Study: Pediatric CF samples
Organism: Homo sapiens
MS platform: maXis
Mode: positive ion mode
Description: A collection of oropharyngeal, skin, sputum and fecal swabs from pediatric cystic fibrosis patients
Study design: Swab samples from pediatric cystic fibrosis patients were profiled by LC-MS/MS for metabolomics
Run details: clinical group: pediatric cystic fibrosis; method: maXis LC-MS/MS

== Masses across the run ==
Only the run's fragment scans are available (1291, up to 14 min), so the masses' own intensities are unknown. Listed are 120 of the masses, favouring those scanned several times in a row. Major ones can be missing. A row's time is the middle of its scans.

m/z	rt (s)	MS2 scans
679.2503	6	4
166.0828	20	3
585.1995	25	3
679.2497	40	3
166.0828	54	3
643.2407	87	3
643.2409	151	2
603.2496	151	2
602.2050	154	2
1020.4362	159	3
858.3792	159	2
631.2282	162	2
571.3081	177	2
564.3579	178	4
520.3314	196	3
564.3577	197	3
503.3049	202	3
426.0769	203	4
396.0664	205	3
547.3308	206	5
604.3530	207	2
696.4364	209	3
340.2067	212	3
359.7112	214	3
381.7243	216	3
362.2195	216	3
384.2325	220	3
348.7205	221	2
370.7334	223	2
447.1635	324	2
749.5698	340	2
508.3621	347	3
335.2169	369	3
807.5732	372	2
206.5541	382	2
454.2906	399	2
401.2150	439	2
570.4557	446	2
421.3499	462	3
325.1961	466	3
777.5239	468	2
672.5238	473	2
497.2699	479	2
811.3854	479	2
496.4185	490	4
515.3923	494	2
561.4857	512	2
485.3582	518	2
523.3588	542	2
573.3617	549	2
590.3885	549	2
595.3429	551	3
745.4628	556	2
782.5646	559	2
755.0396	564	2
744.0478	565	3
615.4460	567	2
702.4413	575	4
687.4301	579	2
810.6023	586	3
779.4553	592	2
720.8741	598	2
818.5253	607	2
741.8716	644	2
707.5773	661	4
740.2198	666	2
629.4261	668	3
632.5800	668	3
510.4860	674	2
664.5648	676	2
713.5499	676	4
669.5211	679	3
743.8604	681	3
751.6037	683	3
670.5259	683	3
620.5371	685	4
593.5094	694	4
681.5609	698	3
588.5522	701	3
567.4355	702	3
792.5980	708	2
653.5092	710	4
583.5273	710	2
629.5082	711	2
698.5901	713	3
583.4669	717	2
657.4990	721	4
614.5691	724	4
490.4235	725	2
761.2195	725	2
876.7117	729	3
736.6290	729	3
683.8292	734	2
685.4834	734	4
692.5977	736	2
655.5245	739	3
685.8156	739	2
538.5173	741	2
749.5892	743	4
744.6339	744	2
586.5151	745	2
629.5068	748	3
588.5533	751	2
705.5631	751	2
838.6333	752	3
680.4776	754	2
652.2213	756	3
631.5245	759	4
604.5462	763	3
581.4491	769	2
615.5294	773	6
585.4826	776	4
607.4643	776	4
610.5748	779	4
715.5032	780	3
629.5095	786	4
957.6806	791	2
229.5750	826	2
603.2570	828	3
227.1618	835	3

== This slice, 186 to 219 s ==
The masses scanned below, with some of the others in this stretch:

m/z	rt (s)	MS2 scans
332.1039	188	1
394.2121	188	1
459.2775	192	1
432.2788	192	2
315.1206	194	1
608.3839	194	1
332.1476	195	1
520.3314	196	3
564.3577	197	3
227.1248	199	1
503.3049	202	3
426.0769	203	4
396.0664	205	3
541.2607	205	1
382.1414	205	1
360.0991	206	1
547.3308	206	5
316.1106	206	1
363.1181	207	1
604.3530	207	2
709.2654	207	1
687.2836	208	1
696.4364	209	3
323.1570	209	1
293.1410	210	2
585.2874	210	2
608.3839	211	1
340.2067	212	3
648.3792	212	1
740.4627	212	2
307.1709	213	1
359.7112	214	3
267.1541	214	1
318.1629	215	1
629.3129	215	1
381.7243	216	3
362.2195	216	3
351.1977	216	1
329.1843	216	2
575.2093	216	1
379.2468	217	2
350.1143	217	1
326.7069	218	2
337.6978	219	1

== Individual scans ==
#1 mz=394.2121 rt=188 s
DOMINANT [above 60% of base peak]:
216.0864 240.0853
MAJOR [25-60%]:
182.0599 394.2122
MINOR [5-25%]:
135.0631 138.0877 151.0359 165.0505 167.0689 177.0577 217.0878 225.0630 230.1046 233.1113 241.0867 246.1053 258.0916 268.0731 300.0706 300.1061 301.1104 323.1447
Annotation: Best ion formula, uncertain: C23H28N3O3+. A better scan would help confirm this.

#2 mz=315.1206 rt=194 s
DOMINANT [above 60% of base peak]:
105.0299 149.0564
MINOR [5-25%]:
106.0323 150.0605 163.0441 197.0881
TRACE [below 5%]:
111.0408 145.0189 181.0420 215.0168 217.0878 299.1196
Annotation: The ion is C18H19O5+. Some main peaks are unassigned, so the spectrum may be mixed.

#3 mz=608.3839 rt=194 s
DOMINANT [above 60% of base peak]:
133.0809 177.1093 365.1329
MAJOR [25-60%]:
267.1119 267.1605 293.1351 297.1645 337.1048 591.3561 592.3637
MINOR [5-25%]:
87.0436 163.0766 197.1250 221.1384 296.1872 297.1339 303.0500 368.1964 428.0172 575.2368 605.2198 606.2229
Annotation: Neutral losses: NH3 to 591.3561. Fragments with one fitting formula: 87.0436 C4H7O2+. Formula: undetermined. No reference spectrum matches.

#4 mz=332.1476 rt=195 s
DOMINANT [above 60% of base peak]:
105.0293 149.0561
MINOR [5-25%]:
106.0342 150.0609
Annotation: The ion is C18H22NO5+. A better scan would help confirm this. Some main peaks are unassigned, so the spectrum may be mixed.

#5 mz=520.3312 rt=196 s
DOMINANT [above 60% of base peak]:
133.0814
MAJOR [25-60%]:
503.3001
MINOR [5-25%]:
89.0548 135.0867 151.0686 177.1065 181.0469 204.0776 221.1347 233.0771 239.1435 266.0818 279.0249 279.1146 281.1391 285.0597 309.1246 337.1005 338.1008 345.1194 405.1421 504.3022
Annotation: The ion is C22H50NO12+. A better scan would help confirm this. Some main peaks are unassigned, so the spectrum may be mixed.

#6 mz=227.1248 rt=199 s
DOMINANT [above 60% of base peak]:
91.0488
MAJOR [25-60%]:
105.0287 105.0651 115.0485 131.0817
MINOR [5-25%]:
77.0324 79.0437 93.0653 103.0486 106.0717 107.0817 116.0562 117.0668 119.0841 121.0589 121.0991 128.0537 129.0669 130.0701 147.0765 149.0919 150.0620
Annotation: Fragments with one fitting formula: 149.0919 C5H13N2O3+, 105.0651 C3H9N2O2+. Formula: undetermined. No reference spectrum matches.

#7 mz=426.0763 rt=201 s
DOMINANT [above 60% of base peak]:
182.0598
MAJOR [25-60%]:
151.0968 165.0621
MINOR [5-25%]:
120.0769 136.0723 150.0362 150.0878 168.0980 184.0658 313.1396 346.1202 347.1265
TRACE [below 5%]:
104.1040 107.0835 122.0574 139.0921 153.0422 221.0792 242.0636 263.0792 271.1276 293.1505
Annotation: Best ion formula, uncertain: C17H20N3O6S2+. Estimated probability 0.75.
Assigned peaks:
  346.1202 C17H20N3O3S+ (loss of SO3)
  150.0878 C4H12N3O3+
  150.0362 C8H8NS+
  120.0769 C3H10N3O2+

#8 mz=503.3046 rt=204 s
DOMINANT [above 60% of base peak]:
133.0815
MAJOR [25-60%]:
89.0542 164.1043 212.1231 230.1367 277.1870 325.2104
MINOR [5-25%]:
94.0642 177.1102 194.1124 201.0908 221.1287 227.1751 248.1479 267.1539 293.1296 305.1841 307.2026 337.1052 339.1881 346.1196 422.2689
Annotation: The ion is C22H47O12+. A better scan would help confirm this. Some main peaks are unassigned, so the spectrum may be mixed.

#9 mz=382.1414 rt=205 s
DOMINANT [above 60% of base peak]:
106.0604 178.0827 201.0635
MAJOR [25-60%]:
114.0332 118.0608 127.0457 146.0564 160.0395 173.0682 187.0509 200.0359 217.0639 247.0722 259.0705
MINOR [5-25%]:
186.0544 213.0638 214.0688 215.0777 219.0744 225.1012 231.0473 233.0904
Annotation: Best ion formula, uncertain: C17H24N3O5S+. A better scan would help confirm this. Estimated probability 0.72.
Assigned peaks:
  259.0705 C13H11N2O4+
  247.0722 C15H9N3O+•
  233.0904 C12H13N2O3+
  231.0473 C13H11O2S+
  225.1012 C14H13N2O+
  215.0777 C9H13NO5+•
  214.0688 C13H12NS+
  201.0635 C8H11NO5+•
  160.0395 C9H6NO2+
  146.0564 C4H8N3O3+
  118.0608 C3H8N3O2+

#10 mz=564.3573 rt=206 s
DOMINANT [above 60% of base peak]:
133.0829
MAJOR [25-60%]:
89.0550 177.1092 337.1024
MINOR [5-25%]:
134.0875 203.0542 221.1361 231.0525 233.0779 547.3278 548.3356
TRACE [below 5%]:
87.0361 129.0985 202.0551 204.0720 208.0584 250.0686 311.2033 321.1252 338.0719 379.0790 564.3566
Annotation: Best ion formula, uncertain: C24H54NO13+. Some main peaks are unassigned, so the spectrum may be mixed.

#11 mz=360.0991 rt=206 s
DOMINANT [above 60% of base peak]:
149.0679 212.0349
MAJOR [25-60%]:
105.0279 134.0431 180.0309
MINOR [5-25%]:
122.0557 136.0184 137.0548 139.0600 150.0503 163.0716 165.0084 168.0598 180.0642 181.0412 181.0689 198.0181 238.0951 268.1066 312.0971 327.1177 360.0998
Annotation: [M+H]+ of C17H17N3O4S, probably Omeprazole sulfide 5-carboxylic acid, COc1ccc2nc(SCc3ncc(C(=O)O)c(OC)c3C)[nH]c2c1. Estimated probability 0.79.
Structure candidates for C17H17N3O4S [M+H]+, most likely first:
  Omeprazole sulfide 5-carboxylic acid, COc1ccc2nc(SCc3ncc(C(=O)O)c(OC)c3C)[nH]c2c1 79%
  COC(=O)c1c[nH]c(CSc2nc3ccc(OC)cc3[nH]2)c(C)c1=O (in silico) 4%
  not listed 17%
Assigned peaks:
  360.0998 precursor
  312.0971 C16H14N3O4+ (loss of CH4S)
  268.1066 C15H14N3O2+ (loss of C2H4O2S)
  180.0642 C9H10NO3+
  168.0598 C9H12OS+•
  163.0716 C5H11N2O4+
  150.0503 C3H8N3O4+
  137.0548 C3H9N2O4+

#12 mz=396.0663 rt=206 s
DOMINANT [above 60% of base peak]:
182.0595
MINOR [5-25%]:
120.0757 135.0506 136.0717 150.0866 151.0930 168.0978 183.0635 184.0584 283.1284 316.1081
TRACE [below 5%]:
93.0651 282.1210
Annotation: Ion C16H18N3O5S2+, likely [M+H]+ of C16H17N3O5S2; structure open. Estimated probability 0.95.
Structure candidates for C16H17N3O5S2 [M+H]+, most likely first:
  COc1c(C)cnc(CSc2nc3ccc(OS(=O)(=O)O)cc3[nH]2)c1C (in silico) 22%
  not listed 78%
Assigned peaks:
  150.0866 C4H12N3O3+
  136.0717 C3H10N3O3+
  120.0757 C3H10N3O2+
  93.0651 C2H9N2O2+

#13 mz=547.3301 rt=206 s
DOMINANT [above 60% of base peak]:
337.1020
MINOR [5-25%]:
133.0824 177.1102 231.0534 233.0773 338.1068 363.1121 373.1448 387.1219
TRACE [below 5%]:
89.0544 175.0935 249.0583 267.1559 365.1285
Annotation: Best ion formula, uncertain: C24H51O13+. This ion alone may not settle the call. Some main peaks are unassigned, so the spectrum may be mixed.

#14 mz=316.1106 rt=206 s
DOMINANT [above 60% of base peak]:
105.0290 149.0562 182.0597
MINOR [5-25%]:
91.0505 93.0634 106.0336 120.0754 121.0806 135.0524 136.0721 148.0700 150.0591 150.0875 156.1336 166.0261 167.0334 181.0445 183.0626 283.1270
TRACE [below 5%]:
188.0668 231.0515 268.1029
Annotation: Best ion formula, uncertain: C16H18N3O2S+. Some main peaks are unassigned, so the spectrum may be mixed.

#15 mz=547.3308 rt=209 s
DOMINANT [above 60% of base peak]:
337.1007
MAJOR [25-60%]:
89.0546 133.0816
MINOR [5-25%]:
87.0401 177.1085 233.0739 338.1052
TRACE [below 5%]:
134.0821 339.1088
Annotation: Best ion formula, uncertain: C24H51O13+. This ion alone may not settle the call.

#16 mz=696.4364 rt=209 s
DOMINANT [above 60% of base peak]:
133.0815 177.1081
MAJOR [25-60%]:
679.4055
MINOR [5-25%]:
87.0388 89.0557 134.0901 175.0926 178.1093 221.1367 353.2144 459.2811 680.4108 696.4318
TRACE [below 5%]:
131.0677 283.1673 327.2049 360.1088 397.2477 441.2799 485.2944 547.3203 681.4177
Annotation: Best ion formula, uncertain: C30H66NO16+. A better scan would help confirm this. Some main peaks are unassigned, so the spectrum may be mixed.

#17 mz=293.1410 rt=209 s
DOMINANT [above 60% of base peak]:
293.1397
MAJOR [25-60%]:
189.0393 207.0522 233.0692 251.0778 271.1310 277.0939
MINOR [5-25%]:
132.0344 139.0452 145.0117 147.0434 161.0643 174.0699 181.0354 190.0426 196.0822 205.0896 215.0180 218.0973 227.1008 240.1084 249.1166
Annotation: Reads as calcium adduct ion (CaC15H25O3+). Estimated probability 0.55.

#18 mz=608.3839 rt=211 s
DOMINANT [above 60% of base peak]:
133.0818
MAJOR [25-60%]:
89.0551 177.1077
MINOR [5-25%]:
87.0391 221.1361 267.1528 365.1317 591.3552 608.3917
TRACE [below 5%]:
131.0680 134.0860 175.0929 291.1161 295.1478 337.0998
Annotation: The ion is C26H58NO14+. A better scan would help confirm this. Some main peaks are unassigned, so the spectrum may be mixed.

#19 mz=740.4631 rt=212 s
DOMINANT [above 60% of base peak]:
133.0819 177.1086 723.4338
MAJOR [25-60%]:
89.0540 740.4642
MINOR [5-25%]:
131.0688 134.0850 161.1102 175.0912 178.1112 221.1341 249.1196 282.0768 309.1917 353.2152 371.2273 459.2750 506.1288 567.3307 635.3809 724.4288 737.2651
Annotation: Best ion formula, uncertain: C32H70NO17+. Some main peaks are unassigned, so the spectrum may be mixed.

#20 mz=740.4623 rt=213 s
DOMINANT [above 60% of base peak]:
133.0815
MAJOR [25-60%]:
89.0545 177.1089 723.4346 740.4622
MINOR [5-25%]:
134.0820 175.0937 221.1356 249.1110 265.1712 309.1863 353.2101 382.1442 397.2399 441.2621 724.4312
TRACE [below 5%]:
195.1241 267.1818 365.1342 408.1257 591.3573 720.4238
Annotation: Best ion formula, uncertain: C32H70NO17+. Some main peaks are unassigned, so the spectrum may be mixed.

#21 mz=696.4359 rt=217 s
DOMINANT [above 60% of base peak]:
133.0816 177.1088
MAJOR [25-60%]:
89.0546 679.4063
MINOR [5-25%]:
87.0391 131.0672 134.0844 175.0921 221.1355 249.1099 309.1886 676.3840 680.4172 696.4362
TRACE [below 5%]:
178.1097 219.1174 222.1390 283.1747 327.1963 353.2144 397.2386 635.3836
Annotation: The ion is C30H66NO16+. A better scan would help confirm this. Some main peaks are unassigned, so the spectrum may be mixed.

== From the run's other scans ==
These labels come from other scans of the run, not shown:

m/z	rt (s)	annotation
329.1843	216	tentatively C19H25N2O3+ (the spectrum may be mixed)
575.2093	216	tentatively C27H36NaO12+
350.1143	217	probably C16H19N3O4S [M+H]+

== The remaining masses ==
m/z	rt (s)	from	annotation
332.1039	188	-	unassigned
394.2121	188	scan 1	tentatively C23H28N3O3+
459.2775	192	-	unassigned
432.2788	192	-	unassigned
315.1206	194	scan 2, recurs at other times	probably C18H19O5+ (the spectrum may be mixed) (perhaps background, or a peak's tail)
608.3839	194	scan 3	unassigned
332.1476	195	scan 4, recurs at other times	probably C18H22NO5+ (the spectrum may be mixed) (perhaps background, or a peak's tail)
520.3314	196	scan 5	probably C22H50NO12+ (the spectrum may be mixed)
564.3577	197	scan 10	tentatively C24H54NO13+ (the spectrum may be mixed)
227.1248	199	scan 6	unassigned
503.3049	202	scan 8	probably C22H47O12+ (the spectrum may be mixed)
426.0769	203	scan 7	tentatively C17H20N3O6S2+
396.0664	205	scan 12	probably C16H17N3O5S2 [M+H]+
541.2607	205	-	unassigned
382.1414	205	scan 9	tentatively C17H24N3O5S+
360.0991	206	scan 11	likely Omeprazole sulfide 5-carboxylic acid, C17H17N3O4S [M+H]+
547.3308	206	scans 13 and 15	tentatively C24H51O13+ (the spectrum may be mixed)
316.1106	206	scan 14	tentatively C16H18N3O2S+ (the spectrum may be mixed)
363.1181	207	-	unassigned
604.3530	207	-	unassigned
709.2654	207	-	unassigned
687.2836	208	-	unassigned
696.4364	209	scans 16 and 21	tentatively C30H66NO16+ (the spectrum may be mixed), in a PEG-type series, so probably a contaminant
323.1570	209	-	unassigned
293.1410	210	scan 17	probably a calcium adduct ion
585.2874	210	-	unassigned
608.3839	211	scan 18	probably C26H58NO14+ (the spectrum may be mixed)
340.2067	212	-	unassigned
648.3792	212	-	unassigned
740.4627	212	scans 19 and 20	tentatively C32H70NO17+ (the spectrum may be mixed), in a PEG-type series, so probably a contaminant
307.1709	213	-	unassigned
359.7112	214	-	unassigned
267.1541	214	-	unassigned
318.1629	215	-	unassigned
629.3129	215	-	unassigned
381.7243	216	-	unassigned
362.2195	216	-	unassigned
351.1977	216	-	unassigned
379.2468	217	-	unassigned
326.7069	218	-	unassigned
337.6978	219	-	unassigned